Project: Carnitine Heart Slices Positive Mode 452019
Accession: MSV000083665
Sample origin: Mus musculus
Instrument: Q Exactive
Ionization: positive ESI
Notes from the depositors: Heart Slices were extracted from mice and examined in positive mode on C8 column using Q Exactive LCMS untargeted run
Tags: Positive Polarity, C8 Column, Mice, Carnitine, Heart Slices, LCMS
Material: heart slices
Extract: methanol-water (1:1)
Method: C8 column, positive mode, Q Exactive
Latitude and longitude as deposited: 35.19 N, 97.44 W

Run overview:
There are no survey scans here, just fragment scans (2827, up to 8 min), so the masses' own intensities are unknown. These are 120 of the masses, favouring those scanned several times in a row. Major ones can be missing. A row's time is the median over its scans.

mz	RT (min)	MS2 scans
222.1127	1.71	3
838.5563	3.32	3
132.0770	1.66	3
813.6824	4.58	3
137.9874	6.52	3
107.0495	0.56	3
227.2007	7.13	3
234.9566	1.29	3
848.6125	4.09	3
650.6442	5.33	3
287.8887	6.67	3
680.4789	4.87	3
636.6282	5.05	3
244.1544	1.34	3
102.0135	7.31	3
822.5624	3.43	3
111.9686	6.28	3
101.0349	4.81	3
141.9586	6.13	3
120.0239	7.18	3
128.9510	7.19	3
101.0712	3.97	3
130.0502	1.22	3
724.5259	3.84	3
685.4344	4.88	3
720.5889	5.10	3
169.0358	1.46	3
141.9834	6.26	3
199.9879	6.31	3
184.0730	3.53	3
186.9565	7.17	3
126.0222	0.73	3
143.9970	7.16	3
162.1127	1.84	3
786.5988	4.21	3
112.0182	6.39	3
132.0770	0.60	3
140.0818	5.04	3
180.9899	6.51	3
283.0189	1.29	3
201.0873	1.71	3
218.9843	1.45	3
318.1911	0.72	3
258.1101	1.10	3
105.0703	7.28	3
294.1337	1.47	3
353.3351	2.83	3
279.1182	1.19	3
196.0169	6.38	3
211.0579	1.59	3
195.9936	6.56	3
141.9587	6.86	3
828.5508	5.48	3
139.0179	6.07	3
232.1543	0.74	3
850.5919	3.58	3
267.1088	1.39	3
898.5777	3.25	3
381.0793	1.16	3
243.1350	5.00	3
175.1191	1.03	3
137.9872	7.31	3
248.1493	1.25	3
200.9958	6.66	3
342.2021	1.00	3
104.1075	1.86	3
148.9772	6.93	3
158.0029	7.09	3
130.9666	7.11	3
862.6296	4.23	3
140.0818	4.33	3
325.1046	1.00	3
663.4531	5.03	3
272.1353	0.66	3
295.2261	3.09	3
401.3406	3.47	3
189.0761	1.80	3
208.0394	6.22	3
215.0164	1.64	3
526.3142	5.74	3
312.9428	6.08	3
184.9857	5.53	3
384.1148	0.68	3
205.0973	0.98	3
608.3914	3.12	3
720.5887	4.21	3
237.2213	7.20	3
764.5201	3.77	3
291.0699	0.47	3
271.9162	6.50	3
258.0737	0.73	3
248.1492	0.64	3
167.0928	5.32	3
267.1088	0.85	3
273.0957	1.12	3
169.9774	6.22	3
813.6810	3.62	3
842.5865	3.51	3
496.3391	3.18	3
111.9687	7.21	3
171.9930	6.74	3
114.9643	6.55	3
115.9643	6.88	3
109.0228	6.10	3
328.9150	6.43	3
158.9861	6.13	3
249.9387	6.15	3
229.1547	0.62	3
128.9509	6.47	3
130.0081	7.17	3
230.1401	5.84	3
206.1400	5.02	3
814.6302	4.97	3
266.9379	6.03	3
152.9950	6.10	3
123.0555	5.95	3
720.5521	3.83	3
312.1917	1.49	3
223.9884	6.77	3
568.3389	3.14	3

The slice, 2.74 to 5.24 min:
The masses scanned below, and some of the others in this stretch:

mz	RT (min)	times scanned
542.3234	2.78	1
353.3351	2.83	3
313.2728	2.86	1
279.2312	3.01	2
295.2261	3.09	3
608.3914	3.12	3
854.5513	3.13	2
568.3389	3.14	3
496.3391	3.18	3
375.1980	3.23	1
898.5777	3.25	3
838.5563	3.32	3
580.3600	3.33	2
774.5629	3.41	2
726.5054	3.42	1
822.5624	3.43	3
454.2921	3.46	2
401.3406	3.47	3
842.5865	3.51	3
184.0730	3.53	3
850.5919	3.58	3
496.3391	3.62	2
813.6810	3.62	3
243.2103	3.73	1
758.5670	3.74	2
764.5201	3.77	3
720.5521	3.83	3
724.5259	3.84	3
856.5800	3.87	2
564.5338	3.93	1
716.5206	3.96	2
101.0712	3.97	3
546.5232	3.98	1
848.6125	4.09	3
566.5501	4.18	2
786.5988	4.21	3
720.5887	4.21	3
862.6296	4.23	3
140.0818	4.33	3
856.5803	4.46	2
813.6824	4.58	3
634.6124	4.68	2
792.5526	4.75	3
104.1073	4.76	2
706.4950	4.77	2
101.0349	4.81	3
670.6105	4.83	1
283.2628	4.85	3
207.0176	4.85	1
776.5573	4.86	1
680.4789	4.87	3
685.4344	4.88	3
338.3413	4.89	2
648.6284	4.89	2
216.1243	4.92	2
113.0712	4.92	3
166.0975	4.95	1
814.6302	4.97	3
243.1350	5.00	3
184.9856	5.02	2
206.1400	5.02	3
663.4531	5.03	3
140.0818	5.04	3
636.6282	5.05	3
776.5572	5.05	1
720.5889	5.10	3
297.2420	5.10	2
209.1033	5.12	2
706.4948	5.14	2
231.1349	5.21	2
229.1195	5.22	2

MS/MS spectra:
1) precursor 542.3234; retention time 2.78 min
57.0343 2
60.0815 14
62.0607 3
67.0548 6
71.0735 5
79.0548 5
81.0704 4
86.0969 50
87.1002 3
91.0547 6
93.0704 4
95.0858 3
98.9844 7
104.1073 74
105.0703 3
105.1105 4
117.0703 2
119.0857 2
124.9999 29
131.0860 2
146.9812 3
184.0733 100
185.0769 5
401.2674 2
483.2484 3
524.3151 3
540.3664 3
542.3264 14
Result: The ion is C28H49NO7P+. Class: Glycerophospholipids.
Peaks:
m/z 60.0815 C3H10N+
m/z 67.0548 C5H7+
m/z 79.0548 C6H7+
m/z 81.0704 C6H9+
m/z 86.0969 C5H12N+
m/z 91.0547 C7H7+
m/z 93.0704 C7H9+
m/z 98.9844 H4O4P+
m/z 104.1073 C5H14NO+
m/z 124.9999 C2H6O4P+
m/z 184.0733 C5H15NO4P+
m/z 542.3264 C28H49NO7P+ (precursor)

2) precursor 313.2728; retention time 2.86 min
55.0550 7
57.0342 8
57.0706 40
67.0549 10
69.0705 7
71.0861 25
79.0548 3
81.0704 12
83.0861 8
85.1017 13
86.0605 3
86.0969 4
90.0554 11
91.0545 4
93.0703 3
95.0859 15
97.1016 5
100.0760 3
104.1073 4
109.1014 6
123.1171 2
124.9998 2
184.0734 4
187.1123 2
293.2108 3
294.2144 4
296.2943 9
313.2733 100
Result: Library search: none. No confident formula. By mass alone: 123.1171 C9H15+, 109.1014 C8H13+, 104.1073 C5H14NO+, 97.1016 C7H13+, 95.0859 C7H11+, 93.0703 C7H9+, 91.0545 C7H7+, 90.0554 C3H8NO2+, 86.0969 C5H12N+, 86.0605 C4H8NO+, 85.1017 C6H13+, 83.0861 C6H11+, 81.0704 C6H9+, 79.0548 C6H7+, 71.0861 C5H11+, 69.0705 C5H9+, 67.0549 C5H7+, 57.0706 C4H9+, 57.0342 C3H5O+, 55.0550 C4H7+.

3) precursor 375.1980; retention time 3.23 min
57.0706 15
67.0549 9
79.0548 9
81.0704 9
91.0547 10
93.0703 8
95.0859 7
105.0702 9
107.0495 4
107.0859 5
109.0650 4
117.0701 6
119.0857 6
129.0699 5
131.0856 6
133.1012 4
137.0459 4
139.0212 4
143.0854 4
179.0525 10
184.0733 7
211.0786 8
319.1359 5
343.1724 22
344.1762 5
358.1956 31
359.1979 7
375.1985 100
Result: Best ion formula, uncertain: C22H31O3S+. This scan alone may not settle the call.
Chance of each structure for C22H30O3S [M+H]+:
Cc1cc(O)c(C(C)(C)C)cc1S(=O)c1cc(C(C)(C)C)c(O)cc1C 0.12
Cc1cc(S(=O)c2cc(C)c(O)c(C(C)(C)C)c2)cc(C(C)(C)C)c1O 0.08
other 0.80
Peaks:
m/z 57.0706 C4H9+
m/z 67.0549 C5H7+
m/z 79.0548 C6H7+
m/z 81.0704 C6H9+
m/z 91.0547 C7H7+
m/z 93.0703 C7H9+
m/z 95.0859 C7H11+
m/z 105.0702 C8H9+
m/z 107.0495 C7H7O+
m/z 107.0859 C8H11+
m/z 109.0650 C7H9O+
m/z 117.0701 C9H9+
m/z 119.0857 C9H11+
m/z 129.0699 C10H9+
m/z 131.0856 C10H11+
m/z 133.1012 C10H13+
m/z 139.0212 C7H7OS+
m/z 143.0854 C11H11+
m/z 179.0525 C10H11OS+ loss of C12H20O2
m/z 211.0786 C11H15O2S+ loss of C11H16O
m/z 319.1359 C18H23O3S+ loss of C4H8
m/z 343.1724 C21H27O2S+ loss of CH4O
m/z 358.1956 C22H30O2S+•
m/z 375.1985 C22H31O3S+ (precursor)

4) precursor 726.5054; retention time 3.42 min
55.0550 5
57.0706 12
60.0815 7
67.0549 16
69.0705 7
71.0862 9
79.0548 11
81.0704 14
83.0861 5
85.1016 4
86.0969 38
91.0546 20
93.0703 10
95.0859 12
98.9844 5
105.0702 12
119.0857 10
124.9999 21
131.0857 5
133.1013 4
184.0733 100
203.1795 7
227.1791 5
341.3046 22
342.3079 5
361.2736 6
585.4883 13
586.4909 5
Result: The ion is C40H73NO8P+. Class: Glycerophospholipids.
Peaks:
m/z 55.0550 C4H7+
m/z 57.0706 C4H9+
m/z 60.0815 C3H10N+
m/z 67.0549 C5H7+
m/z 69.0705 C5H9+
m/z 71.0862 C5H11+
m/z 79.0548 C6H7+
m/z 81.0704 C6H9+
m/z 83.0861 C6H11+
m/z 85.1016 C6H13+
m/z 86.0969 C5H12N+
m/z 91.0546 C7H7+
m/z 93.0703 C7H9+
m/z 95.0859 C7H11+
m/z 98.9844 H4O4P+
m/z 105.0702 C8H9+
m/z 119.0857 C9H11+
m/z 124.9999 C2H6O4P+
m/z 131.0857 C10H11+
m/z 133.1013 C10H13+
m/z 184.0733 C5H15NO4P+
m/z 203.1795 C15H23+
m/z 227.1791 C17H23+
m/z 341.3046 C21H41O3+
m/z 361.2736 C23H37O3+
m/z 585.4883 C38H65O4+ loss of C2H8NO4P

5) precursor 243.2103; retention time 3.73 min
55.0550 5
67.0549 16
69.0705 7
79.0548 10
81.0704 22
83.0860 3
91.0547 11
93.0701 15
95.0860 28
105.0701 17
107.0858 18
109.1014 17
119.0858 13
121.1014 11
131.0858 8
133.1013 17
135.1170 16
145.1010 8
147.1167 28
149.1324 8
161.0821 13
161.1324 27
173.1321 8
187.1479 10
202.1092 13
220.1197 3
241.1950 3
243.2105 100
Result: The ion is C18H27+.
Peaks:
m/z 55.0550 C4H7+ loss of C14H20
m/z 67.0549 C5H7+ loss of C13H20
m/z 69.0705 C5H9+ loss of C13H18
m/z 79.0548 C6H7+ loss of C12H20
m/z 81.0704 C6H9+ loss of C12H18
m/z 83.0860 C6H11+ loss of C12H16
m/z 91.0547 C7H7+ loss of C11H20
m/z 93.0701 C7H9+ loss of C11H18
m/z 95.0860 C7H11+ loss of C11H16
m/z 105.0701 C8H9+ loss of C10H18
m/z 107.0858 C8H11+ loss of C10H16
m/z 109.1014 C8H13+ loss of C10H14
m/z 119.0858 C9H11+ loss of C9H16
m/z 121.1014 C9H13+ loss of C9H14
m/z 131.0858 C10H11+ loss of C8H16
m/z 133.1013 C10H13+ loss of C8H14
m/z 135.1170 C10H15+ loss of C8H12
m/z 145.1010 C11H13+ loss of C7H14
m/z 147.1167 C11H15+ loss of C7H12
m/z 149.1324 C11H17+ loss of C7H10
m/z 161.1324 C12H17+ loss of C6H10
m/z 173.1321 C13H17+ loss of C5H10
m/z 187.1479 C14H19+ loss of C4H8
m/z 243.2105 C18H27+ (precursor)

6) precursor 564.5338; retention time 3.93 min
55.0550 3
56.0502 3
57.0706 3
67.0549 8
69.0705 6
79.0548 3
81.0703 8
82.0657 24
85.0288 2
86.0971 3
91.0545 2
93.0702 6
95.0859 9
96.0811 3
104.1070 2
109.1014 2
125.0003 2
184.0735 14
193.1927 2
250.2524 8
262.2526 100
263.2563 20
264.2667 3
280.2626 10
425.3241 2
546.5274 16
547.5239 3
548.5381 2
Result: A weak lead: Cer 36:2;O2, C36H69NO3, [M+H]+.
Peaks:
m/z 67.0549 C5H7+
m/z 69.0705 C5H9+
m/z 81.0703 C6H9+
m/z 82.0657 C5H8N+
m/z 93.0702 C7H9+
m/z 95.0859 C7H11+
m/z 250.2524 C17H32N+
m/z 262.2526 C18H32N+
m/z 546.5274 C36H68NO2+ loss of H2O

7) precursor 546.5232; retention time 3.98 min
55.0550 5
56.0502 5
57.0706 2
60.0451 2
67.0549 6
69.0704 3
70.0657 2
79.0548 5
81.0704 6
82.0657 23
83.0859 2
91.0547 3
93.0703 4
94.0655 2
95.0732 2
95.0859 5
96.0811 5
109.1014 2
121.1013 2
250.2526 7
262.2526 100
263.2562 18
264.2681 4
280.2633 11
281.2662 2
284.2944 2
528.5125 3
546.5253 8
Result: Appears at about the same time as scan 6, and the two masses fit one molecule, C36H69NO3, as [M+H]+ there and [M+H-H2O]+ here. The ion is then C36H68NO2+.
Peaks:
m/z 55.0550 C4H7+
m/z 56.0502 C3H6N+
m/z 67.0549 C5H7+
m/z 79.0548 C6H7+
m/z 81.0704 C6H9+
m/z 82.0657 C5H8N+
m/z 95.0859 C7H11+
m/z 96.0811 C6H10N+
m/z 250.2526 C17H32N+
m/z 262.2526 C18H32N+
m/z 280.2633 C18H34NO+
m/z 546.5253 C36H68NO2+ (precursor)

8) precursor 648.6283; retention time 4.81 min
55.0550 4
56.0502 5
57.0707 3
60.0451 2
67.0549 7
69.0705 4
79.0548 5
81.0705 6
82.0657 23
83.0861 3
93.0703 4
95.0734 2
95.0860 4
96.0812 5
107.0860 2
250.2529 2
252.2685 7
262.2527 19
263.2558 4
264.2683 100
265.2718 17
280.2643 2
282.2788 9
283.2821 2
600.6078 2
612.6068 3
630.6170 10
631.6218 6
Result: Lipid: Cer 18:1;O2/24:1 (C42H81NO3, [M+H]+).
Peaks:
m/z 56.0502 C3H6N+
m/z 67.0549 C5H7+
m/z 79.0548 C6H7+
m/z 81.0705 C6H9+
m/z 82.0657 C5H8N+
m/z 93.0703 C7H9+
m/z 95.0860 C7H11+
m/z 96.0812 C6H10N+
m/z 252.2685 C17H34N+
m/z 262.2527 C18H32N+
m/z 264.2683 C18H34N+
m/z 282.2788 C18H36NO+
m/z 630.6170 C42H80NO2+ loss of H2O

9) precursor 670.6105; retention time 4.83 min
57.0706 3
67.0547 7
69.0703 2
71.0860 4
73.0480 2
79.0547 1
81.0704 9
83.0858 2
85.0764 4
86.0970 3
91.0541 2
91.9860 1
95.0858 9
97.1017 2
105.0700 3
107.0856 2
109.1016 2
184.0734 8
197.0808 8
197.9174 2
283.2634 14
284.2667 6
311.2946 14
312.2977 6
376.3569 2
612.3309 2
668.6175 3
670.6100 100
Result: Elutes with scan 8, and the two masses fit one molecule, C42H81NO3, as [M+H]+ there and [M+Na]+ here. From this scan alone: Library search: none. Formula candidates: C44H80NO3+ 0.24. By mass alone: 109.1016 C8H13+, 107.0856 C8H11+, 105.0700 C8H9+, 97.1017 C7H13+, 95.0858 C7H11+, 91.0541 C7H7+, 86.0970 C5H12N+, 85.0764 C4H9N2+, 83.0858 C6H11+, 81.0704 C6H9+, 79.0547 C6H7+, 71.0860 C5H11+, 69.0703 C5H9+, 67.0547 C5H7+, 57.0706 C4H9+.

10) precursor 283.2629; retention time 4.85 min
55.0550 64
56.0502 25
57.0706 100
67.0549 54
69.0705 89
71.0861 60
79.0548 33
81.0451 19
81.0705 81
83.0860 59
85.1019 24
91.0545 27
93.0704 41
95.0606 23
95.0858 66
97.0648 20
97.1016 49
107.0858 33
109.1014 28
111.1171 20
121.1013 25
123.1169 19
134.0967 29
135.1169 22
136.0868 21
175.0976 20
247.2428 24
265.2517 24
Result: Likely formula C18H34O2 ([M+H]+, ion C18H35O2+). Class: Fatty Acyls.
Peaks:
m/z 55.0550 C4H7+
m/z 57.0706 C4H9+
m/z 67.0549 C5H7+
m/z 69.0705 C5H9+
m/z 71.0861 C5H11+
m/z 79.0548 C6H7+
m/z 81.0705 C6H9+
m/z 83.0860 C6H11+
m/z 85.1019 C6H13+ loss of C12H22O2
m/z 91.0545 C7H7+
m/z 93.0704 C7H9+
m/z 95.0858 C7H11+ loss of C11H24O2
m/z 97.0648 C6H9O+ loss of C12H26O
m/z 97.1016 C7H13+ loss of C11H22O2
m/z 107.0858 C8H11+
m/z 109.1014 C8H13+ loss of C10H22O2
m/z 111.1171 C8H15+ loss of C10H20O2
m/z 121.1013 C9H13+
m/z 123.1169 C9H15+ loss of C9H20O2
m/z 135.1169 C10H15+
m/z 247.2428 C18H31+ loss of 2 H2O

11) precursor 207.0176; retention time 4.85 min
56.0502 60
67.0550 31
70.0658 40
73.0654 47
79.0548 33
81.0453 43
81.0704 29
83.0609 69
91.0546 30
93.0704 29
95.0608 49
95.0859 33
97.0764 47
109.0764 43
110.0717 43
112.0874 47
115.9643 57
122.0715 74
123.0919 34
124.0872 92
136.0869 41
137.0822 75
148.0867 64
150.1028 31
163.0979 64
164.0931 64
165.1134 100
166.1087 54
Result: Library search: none. No confident formula. By mass alone: 95.0608 C5H7N2+, 83.0609 C4H7N2+, 81.0453 C4H5N2+, 70.0658 C4H8N+, 56.0502 C3H6N+. Commonly read as 70.0658 (proline immonium), though other structures fit.

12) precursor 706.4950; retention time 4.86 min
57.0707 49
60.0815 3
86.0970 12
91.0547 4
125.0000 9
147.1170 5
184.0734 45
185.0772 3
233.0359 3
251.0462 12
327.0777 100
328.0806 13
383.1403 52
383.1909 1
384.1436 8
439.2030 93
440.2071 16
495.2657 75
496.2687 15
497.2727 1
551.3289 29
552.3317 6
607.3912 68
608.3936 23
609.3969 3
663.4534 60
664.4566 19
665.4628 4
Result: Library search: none. No confident formula. By mass alone: 86.0970 C5H12N+, 57.0707 C4H9+.

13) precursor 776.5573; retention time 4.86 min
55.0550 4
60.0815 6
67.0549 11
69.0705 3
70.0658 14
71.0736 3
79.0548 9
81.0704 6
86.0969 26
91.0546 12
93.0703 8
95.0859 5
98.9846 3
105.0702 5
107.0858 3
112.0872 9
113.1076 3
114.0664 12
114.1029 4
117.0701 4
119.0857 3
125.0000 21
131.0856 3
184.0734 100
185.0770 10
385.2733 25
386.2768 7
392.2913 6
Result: Best ion formula, uncertain: C45H79NO7P+. Class: Glycerophospholipids.
Peaks:
m/z 60.0815 C3H10N+
m/z 67.0549 C5H7+
m/z 70.0658 C4H8N+
m/z 79.0548 C6H7+
m/z 81.0704 C6H9+
m/z 86.0969 C5H12N+
m/z 91.0546 C7H7+
m/z 93.0703 C7H9+
m/z 95.0859 C7H11+
m/z 105.0702 C8H9+
m/z 125.0000 C2H6O4P+
m/z 184.0734 C5H15NO4P+

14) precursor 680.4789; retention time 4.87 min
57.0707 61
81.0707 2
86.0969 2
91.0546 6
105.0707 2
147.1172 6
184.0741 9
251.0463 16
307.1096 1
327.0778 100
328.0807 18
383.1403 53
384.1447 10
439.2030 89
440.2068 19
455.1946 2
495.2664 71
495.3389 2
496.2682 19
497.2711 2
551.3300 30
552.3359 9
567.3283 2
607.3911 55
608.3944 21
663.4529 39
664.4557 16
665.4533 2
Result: Likely Tris(2,4-di-tert-butylphenyl)phosphate, CC(C)(C)c1ccc(OP(=O)(Oc2ccc(C(C)(C)C)cc2C(C)(C)C)Oc2ccc(C(C)(C)C)cc2C(C)(C)C)c(C(C)(C)C)c1 (C42H63O4P, [M+NH4]+). Class: Organic phosphoric acids and derivatives.
Chance of each structure for C42H63O4P [M+NH4]+:
Tris(2,4-di-tert-butylphenyl)phosphate, CC(C)(C)c1ccc(OP(=O)(Oc2ccc(C(C)(C)C)cc2C(C)(C)C)Oc2ccc(C(C)(C)C)cc2C(C)(C)C)c(C(C)(C)C)c1 0.72
other 0.28
Peaks:
m/z 57.0707 C4H9+ (*C(C)(C)C)
m/z 91.0546 C7H7+
m/z 147.1172 C11H15+
m/z 184.0741 C5H15NO4P+
m/z 251.0463 C12H12O4P+
m/z 327.0778 C18H16O4P+
m/z 383.1403 C22H24O4P+
m/z 439.2030 C26H32O4P+
m/z 495.2664 C30H40O4P+ loss of C12H27N
m/z 551.3300 C34H48O4P+ loss of C8H19N
m/z 607.3911 C38H56O4P+ loss of C4H11N
m/z 663.4529 C42H64O4P+ loss of NH3

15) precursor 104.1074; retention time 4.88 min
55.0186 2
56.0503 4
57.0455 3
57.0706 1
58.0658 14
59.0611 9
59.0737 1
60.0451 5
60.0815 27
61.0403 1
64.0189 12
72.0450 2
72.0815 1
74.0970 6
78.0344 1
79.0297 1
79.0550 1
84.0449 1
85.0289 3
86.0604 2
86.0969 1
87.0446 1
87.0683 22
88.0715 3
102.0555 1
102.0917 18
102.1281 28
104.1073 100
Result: Best ion formula, uncertain: C5H14NO+. Possibly formed in the source.

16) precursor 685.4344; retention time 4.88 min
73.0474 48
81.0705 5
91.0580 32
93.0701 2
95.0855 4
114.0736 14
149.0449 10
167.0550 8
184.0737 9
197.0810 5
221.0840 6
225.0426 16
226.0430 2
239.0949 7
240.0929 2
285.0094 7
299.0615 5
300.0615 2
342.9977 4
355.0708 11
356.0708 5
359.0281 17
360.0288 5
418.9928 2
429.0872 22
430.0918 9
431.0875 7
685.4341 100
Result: Appears at about the same time as scan 14, and together they fit one molecule, C42H63O4P, as [M+NH4]+ there and [M+Na]+ here. So this ion is probably C42H63NaO4P+.

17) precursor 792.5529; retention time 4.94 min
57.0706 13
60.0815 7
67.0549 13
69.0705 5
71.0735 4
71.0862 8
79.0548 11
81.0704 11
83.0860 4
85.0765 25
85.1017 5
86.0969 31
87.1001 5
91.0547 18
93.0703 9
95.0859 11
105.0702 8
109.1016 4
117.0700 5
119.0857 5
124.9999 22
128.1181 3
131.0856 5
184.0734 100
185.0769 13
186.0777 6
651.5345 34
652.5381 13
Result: Best ion formula, uncertain: C45H79NO8P+. Class: Glycerophospholipids.
Peaks:
m/z 57.0706 C4H9+
m/z 60.0815 C3H10N+
m/z 67.0549 C5H7+
m/z 69.0705 C5H9+
m/z 71.0862 C5H11+
m/z 79.0548 C6H7+
m/z 81.0704 C6H9+
m/z 85.1017 C6H13+
m/z 86.0969 C5H12N+
m/z 91.0547 C7H7+
m/z 93.0703 C7H9+
m/z 95.0859 C7H11+
m/z 105.0702 C8H9+
m/z 117.0700 C9H9+
m/z 119.0857 C9H11+
m/z 124.9999 C2H6O4P+
m/z 131.0856 C10H11+
m/z 184.0734 C5H15NO4P+

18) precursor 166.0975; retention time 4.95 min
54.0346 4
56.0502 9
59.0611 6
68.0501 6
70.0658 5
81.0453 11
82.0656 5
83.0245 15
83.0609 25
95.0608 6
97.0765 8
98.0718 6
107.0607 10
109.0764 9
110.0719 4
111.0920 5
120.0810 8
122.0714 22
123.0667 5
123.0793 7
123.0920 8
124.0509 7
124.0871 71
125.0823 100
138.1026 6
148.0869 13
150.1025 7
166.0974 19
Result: Best ion formula, uncertain: C8H12N3O+.
Peaks:
m/z 54.0346 C3H4N+ loss of C5H8N2O
m/z 56.0502 C3H6N+ loss of C5H6N2O
m/z 59.0611 C2H7N2+ loss of C6H5NO
m/z 68.0501 C4H6N+ loss of C4H6N2O
m/z 70.0658 C4H8N+ loss of C4H4N2O
m/z 81.0453 C4H5N2+ loss of C4H7NO
m/z 82.0656 C5H8N+ loss of C3H4N2O
m/z 83.0245 C3H3N2O+ loss of C5H9N
m/z 83.0609 C4H7N2+ loss of C4H5NO
m/z 95.0608 C5H7N2+ loss of C3H5NO
m/z 97.0765 C5H9N2+ loss of C3H3NO
m/z 98.0718 C4H8N3+ loss of C4H4O
m/z 107.0607 C6H7N2+ loss of C2H5NO
m/z 109.0764 C6H9N2+ loss of C2H3NO
m/z 110.0719 C5H8N3+ loss of C3H4O
m/z 111.0920 C6H11N2+ loss of C2HNO
m/z 122.0714 C6H8N3+ loss of C2H4O
m/z 123.0920 C7H11N2+ loss of HNCO
m/z 124.0509 C5H6N3O+ loss of C3H6
m/z 124.0871 C6H10N3+ loss of C2H2O
m/z 138.1026 C7H12N3+ loss of CO
m/z 148.0869 C8H10N3+ loss of H2O
m/z 166.0974 C8H12N3O+ (precursor)

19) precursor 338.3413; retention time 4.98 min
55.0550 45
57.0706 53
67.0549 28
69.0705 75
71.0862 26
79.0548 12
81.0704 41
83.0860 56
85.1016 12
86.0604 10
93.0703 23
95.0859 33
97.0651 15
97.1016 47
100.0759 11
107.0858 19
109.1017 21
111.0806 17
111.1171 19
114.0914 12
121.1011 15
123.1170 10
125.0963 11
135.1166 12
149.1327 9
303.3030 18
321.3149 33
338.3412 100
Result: Likely formula C22H43NO ([M+H]+, ion C22H44NO+). Class: Fatty Acyls.
Peaks:
m/z 55.0550 C4H7+
m/z 57.0706 C4H9+
m/z 67.0549 C5H7+
m/z 69.0705 C5H9+
m/z 71.0862 C5H11+
m/z 79.0548 C6H7+
m/z 81.0704 C6H9+
m/z 83.0860 C6H11+
m/z 85.1016 C6H13+
m/z 86.0604 C4H8NO+
m/z 93.0703 C7H9+
m/z 95.0859 C7H11+
m/z 97.0651 C6H9O+
m/z 97.1016 C7H13+
m/z 100.0759 C5H10NO+
m/z 107.0858 C8H11+
m/z 109.1017 C8H13+
m/z 111.0806 C7H11O+
m/z 111.1171 C8H15+
m/z 114.0914 C6H12NO+
m/z 121.1011 C9H13+
m/z 123.1170 C9H15+
m/z 125.0963 C8H13O+
m/z 135.1166 C10H15+
m/z 149.1327 C11H17+
m/z 321.3149 C22H41O+ loss of NH3
m/z 338.3412 C22H44NO+ (precursor)

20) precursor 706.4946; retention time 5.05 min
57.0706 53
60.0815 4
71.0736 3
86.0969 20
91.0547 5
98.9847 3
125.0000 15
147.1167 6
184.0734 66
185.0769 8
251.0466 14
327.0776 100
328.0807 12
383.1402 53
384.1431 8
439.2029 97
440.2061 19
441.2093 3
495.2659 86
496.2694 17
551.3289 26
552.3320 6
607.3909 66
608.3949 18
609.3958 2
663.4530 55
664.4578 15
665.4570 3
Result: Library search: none. No confident formula. By mass alone: 147.1167 C11H15+, 86.0969 C5H12N+, 57.0706 C4H9+.

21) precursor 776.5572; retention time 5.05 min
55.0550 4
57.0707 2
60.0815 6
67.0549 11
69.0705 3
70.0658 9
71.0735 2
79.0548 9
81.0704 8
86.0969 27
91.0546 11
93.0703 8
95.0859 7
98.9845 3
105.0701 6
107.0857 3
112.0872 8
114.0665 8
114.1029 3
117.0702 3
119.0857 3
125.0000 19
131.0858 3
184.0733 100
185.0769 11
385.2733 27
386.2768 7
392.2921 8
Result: Best ion formula, uncertain: C45H79NO7P+. Class: Glycerophospholipids.
Peaks:
m/z 60.0815 C3H10N+
m/z 67.0549 C5H7+
m/z 70.0658 C4H8N+
m/z 79.0548 C6H7+
m/z 81.0704 C6H9+
m/z 86.0969 C5H12N+
m/z 91.0546 C7H7+
m/z 93.0703 C7H9+
m/z 95.0859 C7H11+
m/z 105.0701 C8H9+
m/z 125.0000 C2H6O4P+
m/z 184.0733 C5H15NO4P+
m/z 392.2921 C20H43NO4P+

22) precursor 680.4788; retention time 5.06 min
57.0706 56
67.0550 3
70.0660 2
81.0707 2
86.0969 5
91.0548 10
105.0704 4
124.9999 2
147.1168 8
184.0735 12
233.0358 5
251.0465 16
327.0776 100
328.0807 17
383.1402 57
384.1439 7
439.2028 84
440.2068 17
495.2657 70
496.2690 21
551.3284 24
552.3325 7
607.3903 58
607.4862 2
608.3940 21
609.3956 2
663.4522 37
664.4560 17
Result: Likely Tris(2,4-di-tert-butylphenyl)phosphate, CC(C)(C)c1ccc(OP(=O)(Oc2ccc(C(C)(C)C)cc2C(C)(C)C)Oc2ccc(C(C)(C)C)cc2C(C)(C)C)c(C(C)(C)C)c1 (C42H63O4P, [M+NH4]+). Class: Organic phosphoric acids and derivatives.
Chance of each structure for C42H63O4P [M+NH4]+:
Tris(2,4-di-tert-butylphenyl)phosphate, CC(C)(C)c1ccc(OP(=O)(Oc2ccc(C(C)(C)C)cc2C(C)(C)C)Oc2ccc(C(C)(C)C)cc2C(C)(C)C)c(C(C)(C)C)c1 0.72
other 0.28
Peaks:
m/z 57.0706 C4H9+ (*C(C)(C)C)
m/z 91.0548 C7H7+
m/z 105.0704 C8H9+
m/z 147.1168 C11H15+
m/z 184.0735 C5H15NO4P+
m/z 233.0358 C12H10O3P+
m/z 251.0465 C12H12O4P+
m/z 327.0776 C18H16O4P+
m/z 383.1402 C22H24O4P+
m/z 439.2028 C26H32O4P+
m/z 495.2657 C30H40O4P+ loss of C12H27N
m/z 551.3284 C34H48O4P+ loss of C8H19N
m/z 607.3903 C38H56O4P+ loss of C4H11N
m/z 663.4522 C42H64O4P+ loss of NH3

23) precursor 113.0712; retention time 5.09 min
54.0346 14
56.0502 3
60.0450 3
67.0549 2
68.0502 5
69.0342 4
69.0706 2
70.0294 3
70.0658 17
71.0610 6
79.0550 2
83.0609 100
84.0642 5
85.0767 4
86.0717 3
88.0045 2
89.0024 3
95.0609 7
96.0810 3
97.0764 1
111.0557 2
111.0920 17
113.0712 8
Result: Likely formula C5H8N2O ([M+H]+, ion C5H9N2O+).
Chance of each structure for C5H8N2O [M+H]+:
2H-pyrimidin-1-ylmethanol, OCN1C=CC=NC1 0.05
3-(2-oxoethylamino)propanenitrile, N#CCCNCC=O 0.05
other 0.90
Peaks:
m/z 54.0346 C3H4N+ loss of C2H5NO
m/z 68.0502 C4H6N+ loss of CH3NO
m/z 69.0342 C4H5O+ loss of CH4N2
m/z 70.0658 C4H8N+ loss of HNCO
m/z 71.0610 C3H7N2+ loss of C2H2O
m/z 83.0609 C4H7N2+ loss of CH2O
m/z 95.0609 C5H7N2+ loss of H2O
m/z 113.0712 C5H9N2O+ (precursor)

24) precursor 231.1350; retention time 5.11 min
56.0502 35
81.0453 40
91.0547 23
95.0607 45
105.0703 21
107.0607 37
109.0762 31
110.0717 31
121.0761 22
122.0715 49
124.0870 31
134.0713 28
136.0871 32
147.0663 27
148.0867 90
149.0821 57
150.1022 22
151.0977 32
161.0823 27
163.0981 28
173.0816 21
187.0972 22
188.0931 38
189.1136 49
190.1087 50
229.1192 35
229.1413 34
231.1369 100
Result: Best ion formula, uncertain: C11H15N6+. This ion alone may not settle the call.
Peaks:
m/z 56.0502 C3H6N+ loss of C8H9N5
m/z 81.0453 C4H5N2+ loss of C7H10N4
m/z 91.0547 C7H7+ loss of C4H8N6
m/z 95.0607 C5H7N2+ loss of C6H8N4
m/z 107.0607 C6H7N2+ loss of C5H8N4
m/z 109.0762 C6H9N2+ loss of C5H6N4
m/z 110.0717 C5H8N3+ loss of C6H7N3
m/z 121.0761 C7H9N2+ loss of C4H6N4
m/z 122.0715 C6H8N3+ loss of C5H7N3
m/z 124.0870 C6H10N3+ loss of C5H5N3
m/z 134.0713 C7H8N3+ loss of C4H7N3
m/z 136.0871 C7H10N3+ loss of C4H5N3
m/z 147.0663 C7H7N4+ loss of C4H8N2
m/z 148.0867 C8H10N3+ loss of C3H5N3
m/z 149.0821 C7H9N4+ loss of C4H6N2
m/z 150.1022 C8H12N3+ loss of C3H3N3
m/z 151.0977 C7H11N4+ loss of C4H4N2
m/z 161.0823 C8H9N4+ loss of C3H6N2
m/z 163.0981 C8H11N4+ loss of C3H4N2
m/z 188.0931 C9H10N5+ loss of C2H5N
m/z 189.1136 C10H13N4+ loss of CH2N2
m/z 190.1087 C9H12N5+ loss of C2H3N
m/z 231.1369 C11H15N6+ (precursor)

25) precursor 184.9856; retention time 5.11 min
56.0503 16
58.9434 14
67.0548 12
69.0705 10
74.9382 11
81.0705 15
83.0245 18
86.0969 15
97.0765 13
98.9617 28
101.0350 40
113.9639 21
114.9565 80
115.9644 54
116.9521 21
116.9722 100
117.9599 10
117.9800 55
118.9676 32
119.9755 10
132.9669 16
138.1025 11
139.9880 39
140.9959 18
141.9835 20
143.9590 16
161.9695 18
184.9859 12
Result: Likely inorganic or metal-containing ion.

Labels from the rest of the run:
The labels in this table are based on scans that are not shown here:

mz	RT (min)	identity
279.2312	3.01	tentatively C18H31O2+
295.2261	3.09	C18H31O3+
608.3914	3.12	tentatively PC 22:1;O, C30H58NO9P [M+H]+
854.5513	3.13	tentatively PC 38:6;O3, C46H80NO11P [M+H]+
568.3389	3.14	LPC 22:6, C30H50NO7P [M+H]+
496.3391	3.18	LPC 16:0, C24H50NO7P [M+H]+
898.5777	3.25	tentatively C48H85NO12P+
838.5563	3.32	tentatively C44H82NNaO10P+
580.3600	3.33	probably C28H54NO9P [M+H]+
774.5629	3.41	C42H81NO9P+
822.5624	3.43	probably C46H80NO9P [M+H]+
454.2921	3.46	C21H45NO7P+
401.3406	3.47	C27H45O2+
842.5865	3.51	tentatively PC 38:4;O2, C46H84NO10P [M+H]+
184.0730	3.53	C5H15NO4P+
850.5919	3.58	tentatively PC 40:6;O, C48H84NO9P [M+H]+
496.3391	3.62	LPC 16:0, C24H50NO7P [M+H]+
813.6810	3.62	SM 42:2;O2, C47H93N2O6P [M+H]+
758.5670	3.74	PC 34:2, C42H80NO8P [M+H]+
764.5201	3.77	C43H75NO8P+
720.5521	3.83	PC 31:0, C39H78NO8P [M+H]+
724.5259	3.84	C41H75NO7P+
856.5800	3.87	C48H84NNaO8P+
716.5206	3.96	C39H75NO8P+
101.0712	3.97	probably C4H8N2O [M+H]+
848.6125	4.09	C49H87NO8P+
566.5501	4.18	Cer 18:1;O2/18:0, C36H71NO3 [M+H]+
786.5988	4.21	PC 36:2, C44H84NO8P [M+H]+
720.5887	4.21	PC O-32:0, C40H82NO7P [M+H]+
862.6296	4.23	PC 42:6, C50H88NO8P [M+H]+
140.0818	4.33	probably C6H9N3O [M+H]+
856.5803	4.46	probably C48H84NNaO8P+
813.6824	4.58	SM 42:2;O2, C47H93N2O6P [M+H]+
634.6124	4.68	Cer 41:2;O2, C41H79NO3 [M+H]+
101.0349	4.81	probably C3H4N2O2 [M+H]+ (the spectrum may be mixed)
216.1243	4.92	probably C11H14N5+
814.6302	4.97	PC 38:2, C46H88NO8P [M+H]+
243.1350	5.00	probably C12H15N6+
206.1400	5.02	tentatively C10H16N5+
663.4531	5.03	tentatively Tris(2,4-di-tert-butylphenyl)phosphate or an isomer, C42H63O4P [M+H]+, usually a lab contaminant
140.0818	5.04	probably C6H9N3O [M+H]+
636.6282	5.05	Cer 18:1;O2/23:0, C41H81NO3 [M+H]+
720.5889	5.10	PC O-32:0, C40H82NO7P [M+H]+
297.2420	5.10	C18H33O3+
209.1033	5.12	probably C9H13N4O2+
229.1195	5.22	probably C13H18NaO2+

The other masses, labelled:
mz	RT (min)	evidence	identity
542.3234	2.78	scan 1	C28H49NO7P+
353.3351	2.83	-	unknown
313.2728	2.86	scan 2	unknown
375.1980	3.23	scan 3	tentatively C22H31O3S+
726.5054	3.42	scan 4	C40H73NO8P+
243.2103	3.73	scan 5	C18H27+
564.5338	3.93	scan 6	tentatively Cer 36:2;O2, C36H69NO3 [M+H]+
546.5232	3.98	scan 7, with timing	probably [M+H-H2O]+ of the molecule that gives 564.5338 (tentatively Cer 36:2;O2)
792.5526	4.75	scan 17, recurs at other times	tentatively C45H79NO8P+ (perhaps background, or a peak's tail)
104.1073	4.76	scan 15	tentatively C5H14NO+
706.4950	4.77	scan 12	unknown
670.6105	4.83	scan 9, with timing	probably [M+Na]+ of the molecule that gives 648.6284 (Cer 18:1;O2/24:1)
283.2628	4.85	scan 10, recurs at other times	probably C18H34O2 [M+H]+ (perhaps background, or a peak's tail)
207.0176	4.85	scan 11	unknown
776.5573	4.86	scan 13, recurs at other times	tentatively C45H79NO7P+ (perhaps background, or a peak's tail)
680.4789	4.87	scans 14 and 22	likely Tris(2,4-di-tert-butylphenyl)phosphate, C42H63O4P [M+NH4]+, usually a lab contaminant
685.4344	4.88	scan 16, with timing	probably [M+Na]+ of the molecule that gives 680.4789 (likely Tris(2,4-di-tert-butylphenyl)phosphate), usually a lab contaminant
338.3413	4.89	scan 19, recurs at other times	probably C22H43NO [M+H]+ (perhaps background, or a peak's tail)
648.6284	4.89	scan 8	Cer 18:1;O2/24:1, C42H81NO3 [M+H]+
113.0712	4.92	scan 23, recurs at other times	probably C5H8N2O [M+H]+ (perhaps background, or a peak's tail)
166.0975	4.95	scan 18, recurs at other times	tentatively C8H12N3O+ (perhaps background, or a peak's tail)
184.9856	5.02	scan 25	probably an inorganic or metal-containing ion
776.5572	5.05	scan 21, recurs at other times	tentatively C45H79NO7P+ (perhaps background, or a peak's tail)
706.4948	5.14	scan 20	unknown
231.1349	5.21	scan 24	tentatively C11H15N6+

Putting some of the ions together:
- At 3.93 min, 2 masses probably come from one molecule, tentatively Cer 36:2;O2 (C36H69NO3): 564.5338 [M+H]+ and 546.5232 [M+H-H2O]+.
- At 4.87 min, 2 masses probably come from one molecule, likely Tris(2,4-di-tert-butylphenyl)phosphate (C42H63O4P), usually a lab contaminant: 680.4789 [M+NH4]+ and 685.4344 [M+Na]+.
- At 4.89 min, 2 masses probably come from one molecule, Cer 18:1;O2/24:1 (C42H81NO3): 648.6284 [M+H]+ and 670.6105 [M+Na]+.